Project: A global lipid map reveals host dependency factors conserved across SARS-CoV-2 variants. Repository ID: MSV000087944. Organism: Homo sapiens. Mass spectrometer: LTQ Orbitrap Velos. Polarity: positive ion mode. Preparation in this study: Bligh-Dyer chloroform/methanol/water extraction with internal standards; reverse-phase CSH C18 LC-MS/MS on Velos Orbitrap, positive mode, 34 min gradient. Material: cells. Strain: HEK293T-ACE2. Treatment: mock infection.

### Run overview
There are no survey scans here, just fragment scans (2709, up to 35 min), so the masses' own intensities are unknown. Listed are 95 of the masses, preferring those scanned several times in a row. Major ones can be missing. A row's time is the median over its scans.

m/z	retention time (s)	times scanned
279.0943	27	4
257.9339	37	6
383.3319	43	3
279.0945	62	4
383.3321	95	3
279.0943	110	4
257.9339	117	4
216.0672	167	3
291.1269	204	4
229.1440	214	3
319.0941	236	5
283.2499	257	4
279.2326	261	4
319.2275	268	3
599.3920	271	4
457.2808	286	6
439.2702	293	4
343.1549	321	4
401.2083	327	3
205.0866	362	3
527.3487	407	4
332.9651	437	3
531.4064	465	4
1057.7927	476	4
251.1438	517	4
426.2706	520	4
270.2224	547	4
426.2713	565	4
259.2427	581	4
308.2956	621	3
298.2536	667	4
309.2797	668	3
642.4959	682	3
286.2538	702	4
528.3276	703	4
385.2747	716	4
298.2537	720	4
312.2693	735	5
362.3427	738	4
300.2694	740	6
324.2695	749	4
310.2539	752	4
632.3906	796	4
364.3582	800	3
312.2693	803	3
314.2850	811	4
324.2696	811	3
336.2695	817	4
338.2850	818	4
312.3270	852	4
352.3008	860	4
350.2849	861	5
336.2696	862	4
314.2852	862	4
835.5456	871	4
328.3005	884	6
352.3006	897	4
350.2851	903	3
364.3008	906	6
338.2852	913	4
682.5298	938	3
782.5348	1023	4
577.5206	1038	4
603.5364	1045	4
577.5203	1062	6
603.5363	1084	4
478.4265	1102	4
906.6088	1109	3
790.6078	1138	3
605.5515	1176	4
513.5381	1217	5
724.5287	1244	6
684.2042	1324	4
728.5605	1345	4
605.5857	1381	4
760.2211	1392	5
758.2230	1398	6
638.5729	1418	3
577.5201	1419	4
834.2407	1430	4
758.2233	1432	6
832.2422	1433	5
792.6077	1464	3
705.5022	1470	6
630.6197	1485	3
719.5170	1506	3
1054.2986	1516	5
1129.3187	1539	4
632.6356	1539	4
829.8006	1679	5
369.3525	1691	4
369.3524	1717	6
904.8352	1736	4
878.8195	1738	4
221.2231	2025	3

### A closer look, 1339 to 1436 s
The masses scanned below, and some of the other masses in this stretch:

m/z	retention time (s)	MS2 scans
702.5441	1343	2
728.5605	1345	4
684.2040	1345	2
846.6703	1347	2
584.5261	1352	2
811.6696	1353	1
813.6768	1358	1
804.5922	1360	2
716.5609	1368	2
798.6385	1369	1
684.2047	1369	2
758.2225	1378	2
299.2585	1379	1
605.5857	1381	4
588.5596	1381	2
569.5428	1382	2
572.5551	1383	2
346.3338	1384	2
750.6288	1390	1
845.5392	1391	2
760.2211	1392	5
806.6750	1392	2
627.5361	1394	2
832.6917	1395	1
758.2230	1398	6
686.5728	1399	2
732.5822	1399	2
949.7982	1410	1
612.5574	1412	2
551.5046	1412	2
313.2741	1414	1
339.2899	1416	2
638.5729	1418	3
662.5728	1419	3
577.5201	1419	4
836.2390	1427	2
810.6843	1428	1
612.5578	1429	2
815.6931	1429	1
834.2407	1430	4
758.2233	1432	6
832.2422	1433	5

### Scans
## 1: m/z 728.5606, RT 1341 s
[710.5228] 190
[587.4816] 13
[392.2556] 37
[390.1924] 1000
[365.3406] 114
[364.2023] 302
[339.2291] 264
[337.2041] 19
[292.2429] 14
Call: Ion formula probably C41H79NO7P+.

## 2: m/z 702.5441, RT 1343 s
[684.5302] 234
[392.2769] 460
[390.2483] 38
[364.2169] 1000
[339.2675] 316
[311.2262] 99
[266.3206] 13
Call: Ion formula probably C39H77NO7P+. Confidence 0.61.
Peaks: 364.2169: C21H33O3P+•; 339.2675: C17H40O4P+

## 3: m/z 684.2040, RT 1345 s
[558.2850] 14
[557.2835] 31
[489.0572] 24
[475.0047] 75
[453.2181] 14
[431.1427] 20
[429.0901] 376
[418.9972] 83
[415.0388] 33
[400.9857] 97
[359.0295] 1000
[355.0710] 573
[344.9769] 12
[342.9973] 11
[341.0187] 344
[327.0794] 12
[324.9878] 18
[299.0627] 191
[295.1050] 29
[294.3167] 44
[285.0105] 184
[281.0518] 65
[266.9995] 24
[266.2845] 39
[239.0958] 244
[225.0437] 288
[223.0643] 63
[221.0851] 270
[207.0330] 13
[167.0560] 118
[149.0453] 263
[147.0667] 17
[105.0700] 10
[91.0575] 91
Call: Likely siloxane background ion. Confidence 0.95.

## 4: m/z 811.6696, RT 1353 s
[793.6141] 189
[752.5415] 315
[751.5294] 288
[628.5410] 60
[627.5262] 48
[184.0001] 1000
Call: Ion formula probably C47H92N2O6P+. A better scan would help confirm this.

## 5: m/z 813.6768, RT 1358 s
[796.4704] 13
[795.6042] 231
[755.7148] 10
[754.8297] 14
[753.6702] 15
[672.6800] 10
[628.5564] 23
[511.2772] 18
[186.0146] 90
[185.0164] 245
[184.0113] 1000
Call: Ion formula probably C47H92N2O6P+. What was isolated is the M+2 isotope of that ion.

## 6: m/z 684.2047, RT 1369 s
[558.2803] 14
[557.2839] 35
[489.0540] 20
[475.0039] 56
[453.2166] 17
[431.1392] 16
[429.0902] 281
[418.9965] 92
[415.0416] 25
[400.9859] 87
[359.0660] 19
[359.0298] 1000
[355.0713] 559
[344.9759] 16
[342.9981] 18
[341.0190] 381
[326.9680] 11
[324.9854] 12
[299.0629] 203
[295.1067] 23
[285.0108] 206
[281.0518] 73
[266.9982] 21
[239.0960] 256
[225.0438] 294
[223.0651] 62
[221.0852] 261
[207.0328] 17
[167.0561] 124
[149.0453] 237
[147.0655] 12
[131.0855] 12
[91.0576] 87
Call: Likely siloxane background ion. Confidence 0.95.

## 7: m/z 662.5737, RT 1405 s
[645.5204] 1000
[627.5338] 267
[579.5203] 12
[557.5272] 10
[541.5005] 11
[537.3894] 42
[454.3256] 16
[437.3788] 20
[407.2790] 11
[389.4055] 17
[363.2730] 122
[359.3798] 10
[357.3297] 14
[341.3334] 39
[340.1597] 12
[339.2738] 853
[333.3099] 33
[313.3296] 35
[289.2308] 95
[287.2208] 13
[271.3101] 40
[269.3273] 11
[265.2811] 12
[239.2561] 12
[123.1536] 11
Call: Ion formula probably C41H76NO5+. Some main peaks are unassigned, so the spectrum may be mixed.

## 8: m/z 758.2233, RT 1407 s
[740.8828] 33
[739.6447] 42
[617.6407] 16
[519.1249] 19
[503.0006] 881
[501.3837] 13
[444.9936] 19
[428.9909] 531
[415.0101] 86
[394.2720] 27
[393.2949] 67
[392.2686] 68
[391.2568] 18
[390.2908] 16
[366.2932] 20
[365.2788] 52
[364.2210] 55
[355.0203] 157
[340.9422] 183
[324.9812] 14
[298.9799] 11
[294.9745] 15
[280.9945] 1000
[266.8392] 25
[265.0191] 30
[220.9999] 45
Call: Likely siloxane background ion. A better scan would help confirm this. Confidence 0.93.

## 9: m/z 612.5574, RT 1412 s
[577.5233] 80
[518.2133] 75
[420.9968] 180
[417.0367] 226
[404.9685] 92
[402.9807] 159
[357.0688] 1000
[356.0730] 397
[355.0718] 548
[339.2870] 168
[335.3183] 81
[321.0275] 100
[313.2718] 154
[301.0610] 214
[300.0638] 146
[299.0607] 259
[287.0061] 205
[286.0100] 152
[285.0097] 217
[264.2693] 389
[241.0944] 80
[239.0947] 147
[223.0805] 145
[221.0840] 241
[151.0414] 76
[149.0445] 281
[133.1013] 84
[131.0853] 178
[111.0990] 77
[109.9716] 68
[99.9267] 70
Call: Composition C37H74NO5+; not identified further. A better scan would help confirm this.

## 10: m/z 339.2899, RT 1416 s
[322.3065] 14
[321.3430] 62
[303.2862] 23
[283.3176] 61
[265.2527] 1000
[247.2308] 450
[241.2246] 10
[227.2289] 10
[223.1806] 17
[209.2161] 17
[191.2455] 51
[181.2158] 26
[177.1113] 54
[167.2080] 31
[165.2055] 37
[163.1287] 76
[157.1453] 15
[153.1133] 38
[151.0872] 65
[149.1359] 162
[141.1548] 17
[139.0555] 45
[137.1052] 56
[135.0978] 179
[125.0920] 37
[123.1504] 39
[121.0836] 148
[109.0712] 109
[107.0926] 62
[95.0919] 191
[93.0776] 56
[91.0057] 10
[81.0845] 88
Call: Ion formula probably C21H39O3+. Possibly formed in the source. Some main peaks are unassigned, so the spectrum may be mixed.

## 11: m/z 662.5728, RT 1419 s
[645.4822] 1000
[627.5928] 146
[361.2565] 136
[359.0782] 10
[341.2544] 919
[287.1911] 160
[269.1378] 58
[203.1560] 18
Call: Ion formula probably C41H76NO5+. A better scan would help confirm this. Some main peaks are unassigned, so the spectrum may be mixed.

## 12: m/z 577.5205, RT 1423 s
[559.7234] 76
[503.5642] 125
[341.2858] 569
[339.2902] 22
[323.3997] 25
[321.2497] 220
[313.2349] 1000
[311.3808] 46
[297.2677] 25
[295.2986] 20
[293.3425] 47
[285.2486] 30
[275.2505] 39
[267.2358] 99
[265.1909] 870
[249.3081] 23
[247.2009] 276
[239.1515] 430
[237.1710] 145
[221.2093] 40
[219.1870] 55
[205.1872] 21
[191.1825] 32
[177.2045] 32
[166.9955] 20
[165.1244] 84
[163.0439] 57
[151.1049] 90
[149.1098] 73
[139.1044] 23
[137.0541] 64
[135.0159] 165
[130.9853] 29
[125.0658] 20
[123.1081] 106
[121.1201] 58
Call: Composition C37H69O4+; not identified further. A better scan would help confirm this. Some main peaks are unassigned, so the spectrum may be mixed.

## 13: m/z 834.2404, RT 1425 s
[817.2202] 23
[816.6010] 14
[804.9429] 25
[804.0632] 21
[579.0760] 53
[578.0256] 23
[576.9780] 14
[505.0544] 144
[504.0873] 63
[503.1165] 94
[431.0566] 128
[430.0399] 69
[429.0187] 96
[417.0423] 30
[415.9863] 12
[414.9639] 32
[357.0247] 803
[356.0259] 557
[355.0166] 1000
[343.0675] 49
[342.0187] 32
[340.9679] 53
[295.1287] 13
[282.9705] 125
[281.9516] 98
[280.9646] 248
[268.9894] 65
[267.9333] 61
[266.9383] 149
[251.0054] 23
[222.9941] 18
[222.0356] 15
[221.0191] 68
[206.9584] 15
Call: Likely siloxane background ion. A better scan would help confirm this. Confidence 0.93.

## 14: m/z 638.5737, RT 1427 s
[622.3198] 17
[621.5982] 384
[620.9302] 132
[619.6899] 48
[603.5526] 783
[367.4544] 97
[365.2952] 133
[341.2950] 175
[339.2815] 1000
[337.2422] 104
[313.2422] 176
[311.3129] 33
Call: Composition C39H76NO5+; not identified further. A better scan would help confirm this. Some main peaks are unassigned, so the spectrum may be mixed.

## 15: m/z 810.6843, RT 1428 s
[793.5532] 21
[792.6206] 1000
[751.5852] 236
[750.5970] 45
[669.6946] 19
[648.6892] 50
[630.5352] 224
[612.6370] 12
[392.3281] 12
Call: Ion formula probably C48H92NO8+. Some main peaks are unassigned, so the spectrum may be mixed.

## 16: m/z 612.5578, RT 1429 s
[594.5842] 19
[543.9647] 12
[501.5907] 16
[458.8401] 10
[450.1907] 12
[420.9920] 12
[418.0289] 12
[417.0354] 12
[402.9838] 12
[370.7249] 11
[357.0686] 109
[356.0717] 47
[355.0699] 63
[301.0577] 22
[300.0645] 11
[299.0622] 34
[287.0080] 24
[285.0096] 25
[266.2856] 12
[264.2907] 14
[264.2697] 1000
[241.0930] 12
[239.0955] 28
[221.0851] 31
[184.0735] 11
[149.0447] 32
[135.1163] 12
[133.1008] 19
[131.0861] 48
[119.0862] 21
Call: Ion formula probably C37H74NO5+. A better scan would help confirm this. Confidence 0.72.
Peaks: 264.2697: C18H34N+; 131.0861: C10H11+

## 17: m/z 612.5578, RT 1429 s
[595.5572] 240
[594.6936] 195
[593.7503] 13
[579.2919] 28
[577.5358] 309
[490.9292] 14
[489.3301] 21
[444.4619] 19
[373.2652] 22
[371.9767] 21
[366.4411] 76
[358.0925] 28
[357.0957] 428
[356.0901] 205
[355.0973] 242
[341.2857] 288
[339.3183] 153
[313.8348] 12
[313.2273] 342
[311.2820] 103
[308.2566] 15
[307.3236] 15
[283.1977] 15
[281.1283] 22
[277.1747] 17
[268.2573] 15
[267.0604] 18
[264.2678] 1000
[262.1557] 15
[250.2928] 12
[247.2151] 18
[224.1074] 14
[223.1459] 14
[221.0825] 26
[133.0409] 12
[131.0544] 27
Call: Ion formula probably C37H74NO5+.

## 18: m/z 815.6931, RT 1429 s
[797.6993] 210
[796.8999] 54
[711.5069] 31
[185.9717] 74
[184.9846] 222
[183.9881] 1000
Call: Ion formula probably C47H94N2O6P+. What was isolated is the M+2 isotope of that ion.

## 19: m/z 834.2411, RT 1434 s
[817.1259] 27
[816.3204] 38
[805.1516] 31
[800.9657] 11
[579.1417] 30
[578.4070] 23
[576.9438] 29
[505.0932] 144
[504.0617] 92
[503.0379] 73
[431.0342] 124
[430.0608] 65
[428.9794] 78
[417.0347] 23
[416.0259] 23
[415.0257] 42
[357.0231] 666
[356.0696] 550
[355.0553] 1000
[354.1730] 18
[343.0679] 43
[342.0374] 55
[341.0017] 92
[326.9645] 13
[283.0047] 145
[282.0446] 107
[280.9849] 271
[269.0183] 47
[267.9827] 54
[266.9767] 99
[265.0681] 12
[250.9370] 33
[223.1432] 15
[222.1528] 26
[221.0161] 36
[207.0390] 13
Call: Likely siloxane background ion. A better scan would help confirm this. Confidence 0.93.

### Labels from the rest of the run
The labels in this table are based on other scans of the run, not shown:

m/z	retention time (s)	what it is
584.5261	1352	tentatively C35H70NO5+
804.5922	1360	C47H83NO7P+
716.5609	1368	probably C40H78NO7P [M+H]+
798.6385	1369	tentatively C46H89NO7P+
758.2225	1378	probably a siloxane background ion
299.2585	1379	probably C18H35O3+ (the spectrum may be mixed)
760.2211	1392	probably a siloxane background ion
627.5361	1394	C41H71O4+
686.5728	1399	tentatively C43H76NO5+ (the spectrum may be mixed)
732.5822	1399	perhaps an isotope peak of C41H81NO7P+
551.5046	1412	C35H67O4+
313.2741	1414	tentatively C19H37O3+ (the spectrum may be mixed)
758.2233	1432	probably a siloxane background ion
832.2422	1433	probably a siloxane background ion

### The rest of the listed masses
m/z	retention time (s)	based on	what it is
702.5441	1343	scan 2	tentatively C39H77NO7P+
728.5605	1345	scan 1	tentatively C41H79NO7P+
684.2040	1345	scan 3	probably a siloxane background ion
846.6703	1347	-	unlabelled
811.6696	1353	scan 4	tentatively C47H92N2O6P+
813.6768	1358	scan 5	perhaps an isotope peak of C47H92N2O6P+
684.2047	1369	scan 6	probably a siloxane background ion
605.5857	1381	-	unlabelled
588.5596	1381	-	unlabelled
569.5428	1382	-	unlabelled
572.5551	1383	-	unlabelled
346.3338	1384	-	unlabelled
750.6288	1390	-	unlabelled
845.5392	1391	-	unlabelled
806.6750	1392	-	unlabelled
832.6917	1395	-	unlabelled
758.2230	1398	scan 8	probably a siloxane background ion
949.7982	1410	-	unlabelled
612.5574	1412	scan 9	probably C37H74NO5+
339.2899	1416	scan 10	tentatively C21H39O3+ (the spectrum may be mixed)
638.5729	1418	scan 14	probably C39H76NO5+ (the spectrum may be mixed)
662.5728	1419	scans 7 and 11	tentatively C41H76NO5+ (the spectrum may be mixed)
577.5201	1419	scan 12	probably C37H69O4+ (the spectrum may be mixed)
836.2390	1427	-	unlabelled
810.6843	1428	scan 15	tentatively C48H92NO8+ (the spectrum may be mixed)
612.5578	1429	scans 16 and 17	tentatively C37H74NO5+
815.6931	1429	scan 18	perhaps an isotope peak of C47H94N2O6P+
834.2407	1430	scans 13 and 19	probably a siloxane background ion